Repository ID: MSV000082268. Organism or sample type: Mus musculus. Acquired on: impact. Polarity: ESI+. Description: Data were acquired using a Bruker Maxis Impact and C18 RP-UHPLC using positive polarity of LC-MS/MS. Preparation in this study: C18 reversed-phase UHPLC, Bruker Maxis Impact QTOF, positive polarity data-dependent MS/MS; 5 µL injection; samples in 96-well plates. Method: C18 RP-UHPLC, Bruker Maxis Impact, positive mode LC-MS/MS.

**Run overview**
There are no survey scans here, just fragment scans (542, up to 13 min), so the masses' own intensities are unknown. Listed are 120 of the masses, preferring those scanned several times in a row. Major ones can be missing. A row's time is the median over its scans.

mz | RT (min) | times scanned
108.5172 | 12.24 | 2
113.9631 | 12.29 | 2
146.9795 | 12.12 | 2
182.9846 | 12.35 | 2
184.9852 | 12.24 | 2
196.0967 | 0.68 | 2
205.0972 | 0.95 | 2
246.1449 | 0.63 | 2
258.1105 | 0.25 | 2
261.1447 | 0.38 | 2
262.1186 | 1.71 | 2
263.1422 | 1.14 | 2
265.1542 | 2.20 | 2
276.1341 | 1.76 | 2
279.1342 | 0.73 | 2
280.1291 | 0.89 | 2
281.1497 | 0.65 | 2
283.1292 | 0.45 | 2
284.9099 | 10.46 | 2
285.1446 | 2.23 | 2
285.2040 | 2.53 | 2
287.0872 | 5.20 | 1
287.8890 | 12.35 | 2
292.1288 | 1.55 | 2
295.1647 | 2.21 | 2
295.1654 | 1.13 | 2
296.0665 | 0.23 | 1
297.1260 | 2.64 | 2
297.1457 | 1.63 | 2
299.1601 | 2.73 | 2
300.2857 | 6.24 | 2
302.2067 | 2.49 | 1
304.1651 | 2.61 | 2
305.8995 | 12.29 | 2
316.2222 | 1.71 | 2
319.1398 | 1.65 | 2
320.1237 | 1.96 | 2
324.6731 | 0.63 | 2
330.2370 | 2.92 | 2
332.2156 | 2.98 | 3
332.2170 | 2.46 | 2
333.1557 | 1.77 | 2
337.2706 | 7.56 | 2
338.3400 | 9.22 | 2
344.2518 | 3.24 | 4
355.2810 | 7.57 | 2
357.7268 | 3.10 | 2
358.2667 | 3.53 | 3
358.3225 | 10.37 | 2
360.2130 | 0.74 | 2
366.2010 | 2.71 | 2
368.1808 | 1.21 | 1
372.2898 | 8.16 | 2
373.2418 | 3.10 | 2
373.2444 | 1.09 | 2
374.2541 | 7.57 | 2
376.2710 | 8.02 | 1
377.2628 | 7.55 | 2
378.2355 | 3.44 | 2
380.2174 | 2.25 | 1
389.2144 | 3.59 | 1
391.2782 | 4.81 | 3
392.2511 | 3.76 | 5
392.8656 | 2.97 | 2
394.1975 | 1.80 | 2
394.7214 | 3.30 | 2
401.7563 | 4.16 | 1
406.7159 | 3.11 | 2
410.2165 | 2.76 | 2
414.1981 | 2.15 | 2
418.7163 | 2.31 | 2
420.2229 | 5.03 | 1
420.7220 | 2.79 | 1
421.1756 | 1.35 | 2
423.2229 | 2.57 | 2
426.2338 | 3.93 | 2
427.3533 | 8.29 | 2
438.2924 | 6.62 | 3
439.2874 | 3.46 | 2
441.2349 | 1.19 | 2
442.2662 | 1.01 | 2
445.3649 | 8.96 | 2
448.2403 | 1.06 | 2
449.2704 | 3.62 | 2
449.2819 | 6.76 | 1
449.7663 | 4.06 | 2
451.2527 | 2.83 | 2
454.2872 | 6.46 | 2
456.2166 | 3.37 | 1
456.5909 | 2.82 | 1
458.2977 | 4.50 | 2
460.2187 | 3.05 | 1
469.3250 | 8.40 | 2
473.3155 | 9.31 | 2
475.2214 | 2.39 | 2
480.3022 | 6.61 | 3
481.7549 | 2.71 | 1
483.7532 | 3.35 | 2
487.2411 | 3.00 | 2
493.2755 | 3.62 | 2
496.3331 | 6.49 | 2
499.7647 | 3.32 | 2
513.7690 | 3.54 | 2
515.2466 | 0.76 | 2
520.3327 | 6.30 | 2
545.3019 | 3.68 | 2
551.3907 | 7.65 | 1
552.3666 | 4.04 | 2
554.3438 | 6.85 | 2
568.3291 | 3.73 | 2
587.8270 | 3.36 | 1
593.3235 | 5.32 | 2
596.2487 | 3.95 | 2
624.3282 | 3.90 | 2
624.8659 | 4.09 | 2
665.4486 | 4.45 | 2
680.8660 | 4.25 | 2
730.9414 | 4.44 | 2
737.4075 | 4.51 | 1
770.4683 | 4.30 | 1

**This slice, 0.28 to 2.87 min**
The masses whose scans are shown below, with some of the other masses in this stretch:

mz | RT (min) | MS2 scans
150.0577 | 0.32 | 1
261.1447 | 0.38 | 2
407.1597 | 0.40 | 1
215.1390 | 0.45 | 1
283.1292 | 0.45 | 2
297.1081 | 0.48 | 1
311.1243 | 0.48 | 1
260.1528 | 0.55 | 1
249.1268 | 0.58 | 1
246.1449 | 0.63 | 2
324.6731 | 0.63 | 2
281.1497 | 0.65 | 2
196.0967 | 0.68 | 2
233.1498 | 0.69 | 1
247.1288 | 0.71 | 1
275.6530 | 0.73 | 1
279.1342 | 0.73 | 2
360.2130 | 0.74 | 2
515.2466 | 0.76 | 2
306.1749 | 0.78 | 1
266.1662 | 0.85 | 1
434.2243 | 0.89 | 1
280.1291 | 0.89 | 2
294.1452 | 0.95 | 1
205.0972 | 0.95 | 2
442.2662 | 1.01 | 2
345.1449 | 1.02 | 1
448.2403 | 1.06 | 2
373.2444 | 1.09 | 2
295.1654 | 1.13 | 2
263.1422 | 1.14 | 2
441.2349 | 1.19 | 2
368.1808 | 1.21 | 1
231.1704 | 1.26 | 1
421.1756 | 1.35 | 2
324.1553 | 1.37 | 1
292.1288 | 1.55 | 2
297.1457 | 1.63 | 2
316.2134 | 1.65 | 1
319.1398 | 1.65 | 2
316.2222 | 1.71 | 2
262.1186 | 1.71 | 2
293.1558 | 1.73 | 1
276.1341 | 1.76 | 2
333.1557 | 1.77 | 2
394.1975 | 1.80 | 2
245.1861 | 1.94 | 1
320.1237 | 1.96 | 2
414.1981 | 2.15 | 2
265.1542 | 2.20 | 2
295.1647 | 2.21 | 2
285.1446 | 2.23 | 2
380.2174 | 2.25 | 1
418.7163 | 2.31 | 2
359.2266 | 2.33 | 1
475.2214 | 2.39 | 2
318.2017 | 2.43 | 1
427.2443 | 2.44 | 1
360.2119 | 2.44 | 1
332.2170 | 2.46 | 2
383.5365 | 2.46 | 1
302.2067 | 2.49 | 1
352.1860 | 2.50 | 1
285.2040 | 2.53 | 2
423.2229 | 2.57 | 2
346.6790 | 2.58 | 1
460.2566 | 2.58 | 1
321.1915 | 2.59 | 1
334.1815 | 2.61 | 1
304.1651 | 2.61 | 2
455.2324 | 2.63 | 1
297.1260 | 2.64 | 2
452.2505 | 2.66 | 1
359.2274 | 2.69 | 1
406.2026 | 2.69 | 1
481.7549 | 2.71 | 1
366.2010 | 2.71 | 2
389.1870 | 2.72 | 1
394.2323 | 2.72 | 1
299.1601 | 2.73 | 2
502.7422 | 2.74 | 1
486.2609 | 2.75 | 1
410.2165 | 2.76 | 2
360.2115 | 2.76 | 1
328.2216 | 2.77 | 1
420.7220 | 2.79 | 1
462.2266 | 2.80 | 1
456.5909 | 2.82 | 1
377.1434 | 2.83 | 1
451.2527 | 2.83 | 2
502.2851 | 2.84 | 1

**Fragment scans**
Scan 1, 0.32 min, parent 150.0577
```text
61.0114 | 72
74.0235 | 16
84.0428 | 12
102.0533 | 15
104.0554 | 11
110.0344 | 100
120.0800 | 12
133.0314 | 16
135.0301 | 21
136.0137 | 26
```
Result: Composition C5H12NO2S+; not identified further. This scan alone may not settle the call. Some main peaks are unassigned, so the spectrum may be mixed.

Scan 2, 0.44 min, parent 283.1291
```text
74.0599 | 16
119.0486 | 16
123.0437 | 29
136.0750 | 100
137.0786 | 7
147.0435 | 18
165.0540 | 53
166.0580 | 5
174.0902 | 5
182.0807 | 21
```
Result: Tentatively Thr-Tyr, CC(O)C(N)C(=O)NC(Cc1ccc(O)cc1)C(=O)O or a related isomer (C13H18N2O5, [M+H]+). Class: Carboxylic acids and derivatives.
Peaks:
182.0807 C9H12NO3+
174.0902 C11H12NO+
165.0540 C9H9O3+
147.0435 C9H7O2+
136.0750 C8H10NO+
123.0437 C7H7O2+
119.0486 C8H7O+
74.0599 C3H8NO+

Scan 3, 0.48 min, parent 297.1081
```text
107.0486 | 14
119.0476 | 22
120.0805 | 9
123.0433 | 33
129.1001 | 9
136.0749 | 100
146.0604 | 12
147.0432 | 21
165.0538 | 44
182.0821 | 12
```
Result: Tentatively Aspartyltyrosine, NC(CC(=O)O)C(=O)NC(Cc1ccc(O)cc1)C(=O)O or a related isomer (C13H16N2O6, [M+H]+). Class: Carboxylic acids and derivatives.
Peaks:
165.0538 C9H9O3+
147.0432 C9H7O2+
146.0604 C9H8NO+
136.0749 C8H10NO+
123.0433 C7H7O2+
119.0476 C8H7O+
107.0486 C7H7O+

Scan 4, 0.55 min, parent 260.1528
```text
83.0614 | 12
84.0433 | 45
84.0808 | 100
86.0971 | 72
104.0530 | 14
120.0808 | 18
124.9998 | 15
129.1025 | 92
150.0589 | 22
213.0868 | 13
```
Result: Fragments with one fitting formula: 86.0971 C5H12N+, 84.0808 C5H10N+, 83.0614 C4H7N2+. Possible markers: 86.0971 (leucine or isoleucine immonium), 84.0808 (lysine or pipecolate immonium). No formula scored well. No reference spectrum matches.

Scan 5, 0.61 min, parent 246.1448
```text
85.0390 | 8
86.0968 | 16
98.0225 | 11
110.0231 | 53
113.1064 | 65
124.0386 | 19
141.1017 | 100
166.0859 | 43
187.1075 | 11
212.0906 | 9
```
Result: Tentatively Asn-Leu, CC(C)CC(NC(=O)C(N)CC(N)=O)C(=O)O or a related isomer (C10H19N3O4, [M+H]+). Class: Carboxylic acids and derivatives.
Peaks:
187.1075 C8H15N2O3+ (C2H5NO lost)
166.0859 C9H12NO2+
141.1017 C7H13N2O+
124.0386 C6H6NO2+
113.1064 C6H13N2+
110.0231 C5H4NO2+
98.0225 C4H4NO2+
86.0968 C5H12N+
85.0390 C3H5N2O+

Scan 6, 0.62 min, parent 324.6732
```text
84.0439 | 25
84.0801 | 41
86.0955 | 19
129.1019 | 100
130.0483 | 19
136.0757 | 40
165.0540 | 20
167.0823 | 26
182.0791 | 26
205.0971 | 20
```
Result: Fragments with one fitting formula: 86.0955 C5H12N+, 84.0801 C5H10N+, 84.0439 C4H6NO+. Possible markers: 86.0955 (leucine or isoleucine immonium), 84.0801 (lysine or pipecolate immonium), 84.0439 (glutamate or glutamine fragment). No formula scored well. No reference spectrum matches.

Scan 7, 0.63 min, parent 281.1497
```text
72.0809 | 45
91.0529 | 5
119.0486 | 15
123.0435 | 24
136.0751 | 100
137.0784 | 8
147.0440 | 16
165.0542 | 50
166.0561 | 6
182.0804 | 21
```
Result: Ion C14H21N2O4+, likely [M+H]+ of C14H20N2O4; structure open. Class: Carboxylic acids and derivatives.
Peaks:
182.0804 C9H12NO3+ (C5H9NO lost)
165.0542 C9H9O3+
147.0440 C9H7O2+
136.0751 C8H10NO+
123.0435 C7H7O2+
119.0486 C8H7O+
91.0529 C7H7+
72.0809 C4H10N+

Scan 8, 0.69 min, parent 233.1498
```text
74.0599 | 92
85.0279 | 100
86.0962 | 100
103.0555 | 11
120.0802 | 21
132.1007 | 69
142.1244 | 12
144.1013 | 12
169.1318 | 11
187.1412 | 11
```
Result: Tentatively Threonylleucine, CC(C)CC(NC(=O)C(N)C(C)O)C(=O)O or a related isomer (C10H20N2O4, [M+H]+). Class: Carboxylic acids and derivatives.
Peaks:
169.1318 C9H17N2O+ (CH2O2 + H2O lost)
144.1013 C7H14NO2+ (C3H7NO2 lost)
132.1007 C6H14NO2+
86.0962 C5H12N+
85.0279 C4H5O2+
74.0599 C3H8NO+
Chance of each structure for C10H20N2O4 [M+H]+:
Threonylleucine, CC(C)CC(NC(=O)C(N)C(C)O)C(=O)O, p=0.50
Thr-Ile, CCC(C)C(NC(=O)C(N)C(C)O)C(=O)O, p=0.07
something else, p=0.43

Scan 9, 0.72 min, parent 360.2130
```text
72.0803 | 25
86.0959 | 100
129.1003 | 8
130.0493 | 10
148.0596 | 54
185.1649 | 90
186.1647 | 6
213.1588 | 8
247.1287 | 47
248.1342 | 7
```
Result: Ion C16H30N3O6+, likely [M+H]+ of C16H29N3O6; structure open. Class: Polypeptides.
Peaks:
247.1287 C10H19N2O5+
213.1588 C11H21N2O2+
185.1649 C10H21N2O+
148.0596 C5H10NO4+
130.0493 C5H8NO3+
86.0959 C5H12N+
72.0803 C4H10N+
Chance of each structure for C16H29N3O6 [M+H]+:
Leu-Val-Glu, CC(C)CC(N)C(=O)NC(C(=O)NC(CCC(=O)O)C(=O)O)C(C)C, p=0.18
Ile-Val-Glu, CCC(C)C(N)C(=O)NC(C(=O)NC(CCC(=O)O)C(=O)O)C(C)C, p=0.09
Val-Leu-Glu, CC(C)CC(NC(=O)C(N)C(C)C)C(=O)NC(CCC(=O)O)C(=O)O, p=0.04
something else, p=0.69

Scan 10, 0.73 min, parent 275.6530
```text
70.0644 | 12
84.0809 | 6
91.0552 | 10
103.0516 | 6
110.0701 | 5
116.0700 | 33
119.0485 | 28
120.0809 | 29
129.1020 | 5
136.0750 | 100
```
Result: Fragments with one fitting formula: 70.0644 C4H8N+. No formula scored well. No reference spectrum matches.

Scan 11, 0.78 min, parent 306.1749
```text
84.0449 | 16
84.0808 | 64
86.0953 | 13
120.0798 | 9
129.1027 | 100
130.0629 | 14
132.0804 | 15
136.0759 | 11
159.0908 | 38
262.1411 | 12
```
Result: Fragments with one fitting formula: 132.0804 C9H10N+, 86.0953 C5H12N+, 84.0808 C5H10N+, 84.0449 C4H6NO+. Possible markers: 84.0808 (lysine or pipecolate immonium), 84.0449 (glutamate or glutamine fragment). No formula scored well. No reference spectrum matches.

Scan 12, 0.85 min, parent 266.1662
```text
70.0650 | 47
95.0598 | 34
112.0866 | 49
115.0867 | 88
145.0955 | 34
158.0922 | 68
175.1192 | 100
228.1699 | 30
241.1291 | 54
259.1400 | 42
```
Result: Fragments with one fitting formula: 115.0867 C5H11N2O+, 95.0598 C5H7N2+, 70.0650 C4H8N+. Possible markers: 70.0650 (proline immonium). No formula scored well. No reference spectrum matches.

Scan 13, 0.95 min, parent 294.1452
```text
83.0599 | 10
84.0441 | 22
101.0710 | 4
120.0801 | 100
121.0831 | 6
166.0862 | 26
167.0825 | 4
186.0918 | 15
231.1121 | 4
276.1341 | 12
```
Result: Likely Gln-Phe, NC(=O)CCC(N)C(=O)NC(Cc1ccccc1)C(=O)O or a close isomer (C14H19N3O4, [M+H]+). Class: Carboxylic acids and derivatives.
Peaks:
276.1341 C14H18N3O3+ (H2O lost)
186.0918 C12H12NO+
166.0862 C9H12NO2+
101.0710 C4H9N2O+
84.0441 C4H6NO+
83.0599 C4H7N2+

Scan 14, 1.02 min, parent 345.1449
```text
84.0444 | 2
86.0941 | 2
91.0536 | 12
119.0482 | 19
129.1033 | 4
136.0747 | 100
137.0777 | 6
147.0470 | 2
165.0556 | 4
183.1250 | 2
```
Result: Tentatively Tyr-Tyr, NC(Cc1ccc(O)cc1)C(=O)NC(Cc1ccc(O)cc1)C(=O)O or a related isomer (C18H20N2O5, [M+H]+). Class: Carboxylic acids and derivatives.
Peaks:
136.0747 C8H10NO+
119.0482 C8H7O+
91.0536 C7H7+

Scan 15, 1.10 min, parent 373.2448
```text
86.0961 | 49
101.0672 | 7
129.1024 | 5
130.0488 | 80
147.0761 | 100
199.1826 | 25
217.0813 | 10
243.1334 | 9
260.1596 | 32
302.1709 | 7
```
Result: Ion C17H33N4O5+, likely [M+H]+ of C17H32N4O5; structure open. Class: Polypeptides.
Peaks:
302.1709 C13H24N3O5+ (C4H9N lost)
260.1596 C11H22N3O4+
243.1334 C11H19N2O4+
217.0813 C8H13N2O5+
147.0761 C5H11N2O3+
130.0488 C5H8NO3+
86.0961 C5H12N+
Chance of each structure for C17H32N4O5 [M+H]+:
Leu-Leu-Gln, CC(C)CC(N)C(=O)NC(CC(C)C)C(=O)NC(CCC(N)=O)C(=O)O, p=0.12
Ile-Ile-Gln, CCC(C)C(N)C(=O)NC(C(=O)NC(CCC(N)=O)C(=O)O)C(C)CC, p=0.09
Leu-Ile-Gln, CCC(C)C(NC(=O)C(N)CC(C)C)C(=O)NC(CCC(N)=O)C(=O)O, p=0.08
Ile-Leu-Gln, CCC(C)C(N)C(=O)NC(CC(C)C)C(=O)NC(CCC(N)=O)C(=O)O, p=0.07
something else, p=0.64

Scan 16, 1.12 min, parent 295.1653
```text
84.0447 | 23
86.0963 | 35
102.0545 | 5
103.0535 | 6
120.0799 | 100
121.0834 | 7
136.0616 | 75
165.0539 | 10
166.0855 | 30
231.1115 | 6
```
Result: Ion C15H23N2O4+, likely [M+H]+ of C15H22N2O4; structure open. Class: Carboxylic acids and derivatives.
Peaks:
231.1115 C13H15N2O2+
166.0855 C9H12NO2+
165.0539 C9H9O3+
103.0535 C8H7+
102.0545 C4H8NO2+
86.0963 C5H12N+
84.0447 C4H6NO+
Chance of each structure for C15H22N2O4 [M+H]+:
H-Leu-Tyr-OH, CC(C)CC(N)C(=O)NC(Cc1ccc(O)cc1)C(=O)O, p=0.12
Ile-Tyr, CCC(C)C(N)C(=O)NC(Cc1ccc(O)cc1)C(=O)O, p=0.03
something else, p=0.85

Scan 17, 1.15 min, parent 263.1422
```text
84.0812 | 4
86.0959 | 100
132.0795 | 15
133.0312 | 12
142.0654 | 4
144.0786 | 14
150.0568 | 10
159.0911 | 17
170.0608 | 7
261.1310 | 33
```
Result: Tentatively Leu-met, CSCCC(NC(=O)C(N)CC(C)C)C(=O)O or a related isomer (C11H22N2O3S, [M+H]+). Class: Carboxylic acids and derivatives.
Peaks:
159.0911 C10H11N2+
150.0568 C5H12NO2S+
144.0786 C10H10N+
142.0654 C10H8N+
133.0312 C5H9O2S+
132.0795 C9H10N+
86.0959 C5H12N+
84.0812 C5H10N+

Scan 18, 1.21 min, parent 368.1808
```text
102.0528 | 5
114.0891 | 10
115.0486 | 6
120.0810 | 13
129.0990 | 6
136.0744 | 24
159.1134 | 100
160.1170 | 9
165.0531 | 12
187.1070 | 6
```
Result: Tentatively Ser-Val-Tyr, CC(C)C(NC(=O)C(N)CO)C(=O)NC(Cc1ccc(O)cc1)C(=O)O or a related isomer (C17H25N3O6, [M+H]+).
Peaks:
187.1070 C8H15N2O3+
165.0531 C9H9O3+
159.1134 C7H15N2O2+
136.0744 C8H10NO+
115.0486 C4H7N2O2+
Chance of each structure for C17H25N3O6 [M+H]+:
Ser-Val-Tyr, CC(C)C(NC(=O)C(N)CO)C(=O)NC(Cc1ccc(O)cc1)C(=O)O, p=0.32
Val-Ser-Tyr, CC(C)C(N)C(=O)NC(CO)C(=O)NC(Cc1ccc(O)cc1)C(=O)O, p=0.09
something else, p=0.59

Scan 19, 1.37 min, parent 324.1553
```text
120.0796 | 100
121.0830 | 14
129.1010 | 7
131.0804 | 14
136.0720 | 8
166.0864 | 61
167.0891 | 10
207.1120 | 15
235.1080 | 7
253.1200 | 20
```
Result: Likely Ala-Ser-Phe, CC(N)C(=O)NC(CO)C(=O)NC(Cc1ccccc1)C(=O)O or a close isomer (C15H21N3O5, [M+H]+). Class: Polypeptides.
Peaks:
235.1080 C12H15N2O3+ (C3H7NO2 lost)
207.1120 C11H15N2O2+
166.0864 C9H12NO2+
131.0804 C5H11N2O2+

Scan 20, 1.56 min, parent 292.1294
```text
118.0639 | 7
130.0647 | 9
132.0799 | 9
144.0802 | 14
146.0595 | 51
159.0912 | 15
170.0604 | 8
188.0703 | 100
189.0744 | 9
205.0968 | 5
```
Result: Tentatively NC(CO)C(=O)NC(Cc1c[nH]c2ccccc12)C(=O)O or a related isomer (C14H17N3O4, [M+H]+). Class: Carboxylic acids and derivatives.
Peaks:
205.0968 C11H13N2O2+ (C3H5NO2 lost)
188.0703 C11H10NO2+
170.0604 C11H8NO+
159.0912 C10H11N2+
146.0595 C9H8NO+
144.0802 C10H10N+
132.0799 C9H10N+
130.0647 C9H8N+
118.0639 C8H8N+

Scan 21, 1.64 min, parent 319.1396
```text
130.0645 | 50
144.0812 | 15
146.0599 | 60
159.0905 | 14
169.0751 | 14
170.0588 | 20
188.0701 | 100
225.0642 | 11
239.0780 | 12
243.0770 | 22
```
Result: Likely Asn-Trp, NC(=O)CC(N)C(=O)NC(Cc1c[nH]c2ccccc12)C(=O)O or a close isomer (C15H18N4O4, [M+H]+). Class: Carboxylic acids and derivatives.
Peaks:
243.0770 C13H11N2O3+ (C2H8N2O lost)
225.0642 C13H9N2O2+
188.0701 C11H10NO2+
170.0588 C11H8NO+
169.0751 C11H9N2+
159.0905 C10H11N2+
146.0599 C9H8NO+
144.0812 C10H10N+
130.0645 C9H8N+

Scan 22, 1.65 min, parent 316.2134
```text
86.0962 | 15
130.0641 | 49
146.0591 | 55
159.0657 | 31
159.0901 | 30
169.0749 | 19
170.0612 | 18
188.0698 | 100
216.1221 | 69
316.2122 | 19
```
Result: Ion formula probably C16H30NO5+. This scan alone may not settle the call.
Peaks:
316.2122 C16H30NO5+ precursor
216.1221 C10H18NO4+
159.0657 C7H11O4+
146.0591 C9H8NO+
130.0641 C9H8N+
86.0962 C5H12N+

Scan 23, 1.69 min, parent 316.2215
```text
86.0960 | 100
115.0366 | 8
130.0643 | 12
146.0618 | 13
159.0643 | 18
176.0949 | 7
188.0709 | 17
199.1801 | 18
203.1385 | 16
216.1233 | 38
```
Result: Ion C15H30N3O4+, likely [M+H]+ of C15H29N3O4; structure open. This scan alone may not settle the call.
Peaks:
216.1233 C10H18NO4+
203.1385 C9H19N2O3+
199.1801 C11H23N2O+
159.0643 C7H11O4+
130.0643 C9H8N+
86.0960 C5H12N+
Chance of each structure for C15H29N3O4 [M+H]+:
Ile-Ile-Ala, CCC(C)C(N)C(=O)NC(C(=O)NC(C)C(=O)O)C(C)CC, p=0.08
Leu-Leu-Ala, CC(C)CC(N)C(=O)NC(CC(C)C)C(=O)NC(C)C(=O)O, p=0.06
Ile-Leu-Ala, CCC(C)C(N)C(=O)NC(CC(C)C)C(=O)NC(C)C(=O)O, p=0.05
Leu-Ile-Ala, CCC(C)C(NC(=O)C(N)CC(C)C)C(=O)NC(C)C(=O)O, p=0.04
something else, p=0.77

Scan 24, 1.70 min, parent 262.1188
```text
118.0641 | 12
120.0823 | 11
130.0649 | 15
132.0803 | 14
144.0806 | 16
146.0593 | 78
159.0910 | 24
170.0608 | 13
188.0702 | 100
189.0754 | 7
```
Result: Likely Glycyl-tryptophan, NCC(=O)NC(Cc1c[nH]c2ccccc12)C(=O)O or a close isomer (C13H15N3O3, [M+H]+). Class: Carboxylic acids and derivatives.
Peaks:
188.0702 C11H10NO2+ (C2H6N2O lost)
159.0910 C10H11N2+
146.0593 C9H8NO+
144.0806 C10H10N+
132.0803 C9H10N+
130.0649 C9H8N+
118.0641 C8H8N+

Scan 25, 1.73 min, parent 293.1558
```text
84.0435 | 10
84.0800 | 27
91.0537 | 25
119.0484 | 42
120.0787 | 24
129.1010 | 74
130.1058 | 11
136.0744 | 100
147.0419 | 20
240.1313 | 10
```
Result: Fragments with one fitting formula: 91.0537 C7H7+, 84.0800 C5H10N+. Possible markers: 91.0537 (benzyl or tropylium), 84.0800 (lysine or pipecolate immonium). No formula scored well. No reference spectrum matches.

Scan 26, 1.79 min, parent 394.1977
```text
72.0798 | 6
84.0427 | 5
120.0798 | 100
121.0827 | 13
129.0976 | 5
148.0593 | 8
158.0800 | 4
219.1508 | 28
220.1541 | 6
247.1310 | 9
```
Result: Ion C19H28N3O6+, likely [M+H]+ of C19H27N3O6; structure open.
Peaks:
247.1310 C15H19O3+
158.0800 C7H12NO3+
148.0593 C5H10NO4+
84.0427 C4H6NO+
72.0798 C4H10N+
Chance of each structure for C19H27N3O6 [M+H]+:
Phe-Val-Glu, CC(C)C(NC(=O)C(N)Cc1ccccc1)C(=O)NC(CCC(=O)O)C(=O)O, p=0.23
Val-Phe-Glu, CC(C)C(N)C(=O)NC(Cc1ccccc1)C(=O)NC(CCC(=O)O)C(=O)O, p=0.05
something else, p=0.72

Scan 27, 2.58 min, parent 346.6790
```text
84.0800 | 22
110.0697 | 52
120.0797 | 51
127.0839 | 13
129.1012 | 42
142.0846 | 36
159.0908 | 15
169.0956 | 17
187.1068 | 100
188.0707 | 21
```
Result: Fragments with one fitting formula: 84.0800 C5H10N+. Possible markers: 84.0800 (lysine or pipecolate immonium). No formula scored well. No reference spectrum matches.

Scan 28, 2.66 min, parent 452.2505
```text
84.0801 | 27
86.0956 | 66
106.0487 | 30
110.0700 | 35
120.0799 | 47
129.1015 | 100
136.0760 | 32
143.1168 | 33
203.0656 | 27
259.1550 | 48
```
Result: Fragments with one fitting formula: 136.0760 C8H10NO+, 106.0487 C3H8NO3+, 86.0956 C5H12N+, 84.0801 C5H10N+. Possible markers: 136.0760 (tyrosine immonium), 86.0956 (leucine or isoleucine immonium), 84.0801 (lysine or pipecolate immonium). No formula scored well. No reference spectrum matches.

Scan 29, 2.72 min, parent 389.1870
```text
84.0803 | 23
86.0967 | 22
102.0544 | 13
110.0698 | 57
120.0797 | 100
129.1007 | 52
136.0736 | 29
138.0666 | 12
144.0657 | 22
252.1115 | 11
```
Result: Fragments with one fitting formula: 102.0544 C4H8NO2+, 86.0967 C5H12N+, 84.0803 C5H10N+. Possible markers: 86.0967 (leucine or isoleucine immonium), 84.0803 (lysine or pipecolate immonium). No formula scored well. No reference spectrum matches.

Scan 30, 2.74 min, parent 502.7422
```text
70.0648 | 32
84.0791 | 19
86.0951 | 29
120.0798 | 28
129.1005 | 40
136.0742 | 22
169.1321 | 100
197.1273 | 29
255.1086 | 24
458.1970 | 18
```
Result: Fragments with one fitting formula: 86.0951 C5H12N+, 84.0791 C5H10N+, 70.0648 C4H8N+. Possible markers: 86.0951 (leucine or isoleucine immonium), 84.0791 (lysine or pipecolate immonium), 70.0648 (proline immonium). No formula scored well. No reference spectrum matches.

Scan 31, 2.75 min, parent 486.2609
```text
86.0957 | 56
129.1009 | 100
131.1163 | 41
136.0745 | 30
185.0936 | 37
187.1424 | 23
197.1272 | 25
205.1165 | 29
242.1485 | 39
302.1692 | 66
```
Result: Fragments with one fitting formula: 86.0957 C5H12N+. Possible markers: 86.0957 (leucine or isoleucine immonium). No formula scored well. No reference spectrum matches.

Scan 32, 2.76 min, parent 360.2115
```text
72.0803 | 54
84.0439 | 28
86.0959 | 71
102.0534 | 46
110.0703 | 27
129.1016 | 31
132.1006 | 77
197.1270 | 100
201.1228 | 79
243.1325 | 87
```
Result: Ion C16H30N3O6+, likely [M+H]+ of C16H29N3O6; structure open.
Peaks:
243.1325 C11H19N2O4+
201.1228 C9H17N2O3+
197.1270 C10H17N2O2+
132.1006 C6H14NO2+
110.0703 C5H8N3+
102.0534 C4H8NO2+
86.0959 C5H12N+
84.0439 C4H6NO+
72.0803 C4H10N+
Chance of each structure for C16H29N3O6 [M+H]+:
Val-Glu-Leu, CC(C)CC(NC(=O)C(CCC(=O)O)NC(=O)C(N)C(C)C)C(=O)O, p=0.11
Glu-Leu-Val, CC(C)CC(NC(=O)C(N)CCC(=O)O)C(=O)NC(C(=O)O)C(C)C, p=0.06
Val-Glu-Ile, CCC(C)C(NC(=O)C(CCC(=O)O)NC(=O)C(N)C(C)C)C(=O)O, p=0.06
Glu-Val-Leu, CC(C)CC(NC(=O)C(NC(=O)C(N)CCC(=O)O)C(C)C)C(=O)O, p=0.04
Glu-Ile-Val, CCC(C)C(NC(=O)C(N)CCC(=O)O)C(=O)NC(C(=O)O)C(C)C, p=0.03
something else, p=0.70

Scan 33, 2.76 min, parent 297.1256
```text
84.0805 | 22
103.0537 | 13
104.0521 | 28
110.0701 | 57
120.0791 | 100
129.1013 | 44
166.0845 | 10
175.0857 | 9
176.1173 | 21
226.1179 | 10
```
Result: Tentatively H-Met-Phe-OH, CSCCC(N)C(=O)NC(Cc1ccccc1)C(=O)O or a related isomer (C14H20N2O3S, [M+H]+). Class: Carboxylic acids and derivatives.
Peaks:
175.0857 C10H11N2O+
166.0845 C9H12NO2+
104.0521 C4H10NS+
103.0537 C8H7+
84.0805 C5H10N+

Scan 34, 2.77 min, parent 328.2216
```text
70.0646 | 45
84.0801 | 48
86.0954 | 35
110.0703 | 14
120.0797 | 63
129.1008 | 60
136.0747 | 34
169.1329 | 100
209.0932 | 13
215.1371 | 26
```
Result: Ion C16H30N3O4+, likely [M+H]+ of C16H29N3O4; structure open.
Peaks:
215.1371 C10H19N2O3+
169.1329 C9H17N2O+
136.0747 C8H10NO+
110.0703 C5H8N3+
86.0954 C5H12N+
84.0801 C5H10N+
70.0646 C4H8N+

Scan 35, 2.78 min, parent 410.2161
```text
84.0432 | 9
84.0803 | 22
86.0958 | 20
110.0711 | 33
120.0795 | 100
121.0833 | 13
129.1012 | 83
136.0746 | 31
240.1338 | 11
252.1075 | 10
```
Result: Fragments with one fitting formula: 86.0958 C5H12N+, 84.0803 C5H10N+. Possible markers: 86.0958 (leucine or isoleucine immonium), 84.0803 (lysine or pipecolate immonium). No formula scored well. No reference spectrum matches.

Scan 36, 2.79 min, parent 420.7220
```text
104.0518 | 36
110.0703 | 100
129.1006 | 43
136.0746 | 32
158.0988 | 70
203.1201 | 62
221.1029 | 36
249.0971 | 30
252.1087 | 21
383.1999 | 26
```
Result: No formula scored well. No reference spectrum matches.

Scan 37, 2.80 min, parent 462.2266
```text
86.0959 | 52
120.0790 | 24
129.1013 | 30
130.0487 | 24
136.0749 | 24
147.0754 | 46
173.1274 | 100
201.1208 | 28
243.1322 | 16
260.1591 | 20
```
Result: Fragments with one fitting formula: 86.0959 C5H12N+. Possible markers: 86.0959 (leucine or isoleucine immonium). Candidate ion formulas, none certain: C20H36N3O7S+ 0.09. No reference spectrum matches.

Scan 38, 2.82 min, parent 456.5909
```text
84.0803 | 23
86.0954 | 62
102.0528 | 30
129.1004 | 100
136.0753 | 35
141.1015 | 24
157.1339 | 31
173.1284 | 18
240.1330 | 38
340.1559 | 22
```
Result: Fragments with one fitting formula: 157.1339 C8H17N2O+, 86.0954 C5H12N+, 84.0803 C5H10N+. Possible markers: 86.0954 (leucine or isoleucine immonium), 84.0803 (lysine or pipecolate immonium). No formula scored well. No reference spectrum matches.

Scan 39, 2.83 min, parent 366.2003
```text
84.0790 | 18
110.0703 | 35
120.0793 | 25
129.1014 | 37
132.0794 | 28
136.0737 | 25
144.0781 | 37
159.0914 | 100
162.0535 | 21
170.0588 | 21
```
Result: Ion formula probably C18H28N3O5+. This scan alone may not settle the call.
Peaks:
170.0588 C11H8NO+
162.0535 C9H8NO2+
159.0914 C10H11N2+
136.0737 C8H10NO+
132.0794 C9H10N+
110.0703 C5H8N3+
84.0790 C5H10N+
Chance of each structure for C18H27N3O5 [M+H]+:
Val-Thr-Phe, CC(C)C(N)C(=O)NC(C(=O)NC(Cc1ccccc1)C(=O)O)C(C)O, p=0.06
Thr-Val-Phe, CC(C)C(NC(=O)C(N)C(C)O)C(=O)NC(Cc1ccccc1)C(=O)O, p=0.04
something else, p=0.90

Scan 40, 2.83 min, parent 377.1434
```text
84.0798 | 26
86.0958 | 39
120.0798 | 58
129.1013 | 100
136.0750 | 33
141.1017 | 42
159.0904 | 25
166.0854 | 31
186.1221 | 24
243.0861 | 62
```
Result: [M+H]+ of C17H20N4O6; best candidate, uncertain: Riboflavin, Cc1cc2nc3c(=O)[nH]c(=O)nc-3n(CC(O)C(O)C(O)CO)c2cc1C. Class: Pteridines and derivatives.
Peaks:
186.1221 C8H16N3O2+
166.0854 C9H12NO2+
159.0904 C10H11N2+
141.1017 C7H13N2O+
136.0750 C8H10NO+
86.0958 C5H12N+
84.0798 C5H10N+
Chance of each structure for C17H20N4O6 [M+H]+:
Riboflavin, Cc1cc2nc3c(=O)[nH]c(=O)nc-3n(CC(O)C(O)C(O)CO)c2cc1C, p=0.58
Cc1cc2nc3[nH]c(=O)n(CC(O)C(O)C(O)CO)c(=O)c3nc2cc1C, p=0.09
Cc1cc2nc(-c3nnco3)c(=O)n(CC(O)C(O)C(O)CO)c2cc1C, p=0.08
Cc1cccc2c1nc1c(=O)n(C)c(=O)nc-1n2CC(O)C(O)C(O)CO, p=0.06
something else, p=0.19

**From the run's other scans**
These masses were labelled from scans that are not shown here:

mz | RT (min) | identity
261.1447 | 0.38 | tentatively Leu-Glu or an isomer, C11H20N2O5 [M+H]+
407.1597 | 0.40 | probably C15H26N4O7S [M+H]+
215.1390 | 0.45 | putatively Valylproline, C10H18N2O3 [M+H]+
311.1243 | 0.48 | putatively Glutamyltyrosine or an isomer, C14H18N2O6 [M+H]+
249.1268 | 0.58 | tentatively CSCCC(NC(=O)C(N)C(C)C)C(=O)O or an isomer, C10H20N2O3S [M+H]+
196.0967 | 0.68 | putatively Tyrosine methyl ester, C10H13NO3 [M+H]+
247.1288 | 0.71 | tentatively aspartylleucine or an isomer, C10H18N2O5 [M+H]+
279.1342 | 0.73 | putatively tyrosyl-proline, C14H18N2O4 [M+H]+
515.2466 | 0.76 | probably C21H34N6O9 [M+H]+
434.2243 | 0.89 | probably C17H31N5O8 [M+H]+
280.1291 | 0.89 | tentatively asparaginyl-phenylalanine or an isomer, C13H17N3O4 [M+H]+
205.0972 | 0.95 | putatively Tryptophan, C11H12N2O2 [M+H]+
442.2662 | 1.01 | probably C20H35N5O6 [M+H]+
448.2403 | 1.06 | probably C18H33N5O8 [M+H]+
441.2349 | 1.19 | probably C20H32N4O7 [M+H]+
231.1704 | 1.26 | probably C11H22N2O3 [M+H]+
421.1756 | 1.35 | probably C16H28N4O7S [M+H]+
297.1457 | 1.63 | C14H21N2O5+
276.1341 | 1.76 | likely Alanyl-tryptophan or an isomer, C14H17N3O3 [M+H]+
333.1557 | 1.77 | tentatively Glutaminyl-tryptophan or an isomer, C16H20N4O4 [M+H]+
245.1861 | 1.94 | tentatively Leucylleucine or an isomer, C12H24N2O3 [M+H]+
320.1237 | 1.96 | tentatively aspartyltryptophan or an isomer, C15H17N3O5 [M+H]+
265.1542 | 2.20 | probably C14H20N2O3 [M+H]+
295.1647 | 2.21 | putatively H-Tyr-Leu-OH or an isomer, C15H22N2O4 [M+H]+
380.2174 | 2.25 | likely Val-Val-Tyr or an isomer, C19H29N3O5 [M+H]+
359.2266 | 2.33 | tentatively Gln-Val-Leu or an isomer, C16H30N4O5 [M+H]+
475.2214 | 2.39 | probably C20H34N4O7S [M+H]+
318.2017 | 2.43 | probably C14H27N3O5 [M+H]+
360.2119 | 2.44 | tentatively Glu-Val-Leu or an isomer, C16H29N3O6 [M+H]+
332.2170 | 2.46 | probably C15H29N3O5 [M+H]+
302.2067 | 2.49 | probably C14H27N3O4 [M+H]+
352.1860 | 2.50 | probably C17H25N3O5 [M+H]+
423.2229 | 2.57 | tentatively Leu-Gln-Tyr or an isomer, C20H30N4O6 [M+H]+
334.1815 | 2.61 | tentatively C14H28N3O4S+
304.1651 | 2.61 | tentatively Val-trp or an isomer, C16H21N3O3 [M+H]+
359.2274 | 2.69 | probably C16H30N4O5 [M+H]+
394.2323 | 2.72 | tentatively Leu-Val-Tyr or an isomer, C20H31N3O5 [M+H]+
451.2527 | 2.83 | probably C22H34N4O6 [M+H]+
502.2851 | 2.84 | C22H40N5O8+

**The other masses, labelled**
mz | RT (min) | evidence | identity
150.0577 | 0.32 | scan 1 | probably C5H12NO2S+ (the spectrum may be mixed)
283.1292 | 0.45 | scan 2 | tentatively Thr-Tyr or an isomer, C13H18N2O5 [M+H]+
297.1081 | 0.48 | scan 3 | tentatively Aspartyltyrosine or an isomer, C13H16N2O6 [M+H]+
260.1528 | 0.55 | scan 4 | unlabelled
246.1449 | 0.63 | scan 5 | tentatively Asn-Leu or an isomer, C10H19N3O4 [M+H]+
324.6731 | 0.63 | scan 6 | unlabelled
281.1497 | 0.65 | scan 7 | probably C14H20N2O4 [M+H]+
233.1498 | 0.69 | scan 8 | tentatively Threonylleucine or an isomer, C10H20N2O4 [M+H]+
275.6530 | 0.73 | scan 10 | unlabelled
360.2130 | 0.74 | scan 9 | probably C16H29N3O6 [M+H]+
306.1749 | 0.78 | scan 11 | unlabelled
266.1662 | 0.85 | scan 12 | unlabelled
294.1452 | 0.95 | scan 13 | likely Gln-Phe or an isomer, C14H19N3O4 [M+H]+
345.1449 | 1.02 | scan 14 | tentatively Tyr-Tyr or an isomer, C18H20N2O5 [M+H]+
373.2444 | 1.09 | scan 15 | probably C17H32N4O5 [M+H]+
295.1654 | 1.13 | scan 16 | probably C15H22N2O4 [M+H]+
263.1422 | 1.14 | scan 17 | tentatively Leu-met or an isomer, C11H22N2O3S [M+H]+
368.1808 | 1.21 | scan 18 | tentatively Ser-Val-Tyr or an isomer, C17H25N3O6 [M+H]+
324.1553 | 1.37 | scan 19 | likely Ala-Ser-Phe or an isomer, C15H21N3O5 [M+H]+
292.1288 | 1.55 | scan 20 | tentatively NC(CO)C(=O)NC(Cc1c[nH]c2ccccc12)C(=O)O or an isomer, C14H17N3O4 [M+H]+
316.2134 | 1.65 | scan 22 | tentatively C16H30NO5+
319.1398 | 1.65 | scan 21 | likely Asn-Trp or an isomer, C15H18N4O4 [M+H]+
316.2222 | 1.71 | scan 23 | probably C15H29N3O4 [M+H]+
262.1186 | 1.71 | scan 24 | likely Glycyl-tryptophan or an isomer, C13H15N3O3 [M+H]+
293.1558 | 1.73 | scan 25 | unlabelled
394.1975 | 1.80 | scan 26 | probably C19H27N3O6 [M+H]+
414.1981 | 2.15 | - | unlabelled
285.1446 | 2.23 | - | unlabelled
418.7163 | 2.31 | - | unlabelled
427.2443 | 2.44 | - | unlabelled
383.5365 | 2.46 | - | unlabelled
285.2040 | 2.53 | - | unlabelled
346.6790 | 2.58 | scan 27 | unlabelled
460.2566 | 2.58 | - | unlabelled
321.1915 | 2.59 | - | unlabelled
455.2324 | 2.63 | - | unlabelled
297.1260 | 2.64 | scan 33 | tentatively H-Met-Phe-OH or an isomer, C14H20N2O3S [M+H]+
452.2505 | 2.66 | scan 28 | unlabelled
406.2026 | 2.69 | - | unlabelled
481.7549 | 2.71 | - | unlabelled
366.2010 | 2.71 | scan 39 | tentatively C18H28N3O5+
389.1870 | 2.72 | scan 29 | unlabelled
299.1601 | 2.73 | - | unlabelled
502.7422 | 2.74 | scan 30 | unlabelled
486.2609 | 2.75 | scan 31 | unlabelled
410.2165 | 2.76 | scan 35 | unlabelled
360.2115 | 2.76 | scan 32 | probably C16H29N3O6 [M+H]+
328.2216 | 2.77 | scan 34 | probably C16H29N3O4 [M+H]+
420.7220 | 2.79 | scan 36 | unlabelled
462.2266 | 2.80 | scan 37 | unlabelled
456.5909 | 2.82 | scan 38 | unlabelled
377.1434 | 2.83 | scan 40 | tentatively Riboflavin, C17H20N4O6 [M+H]+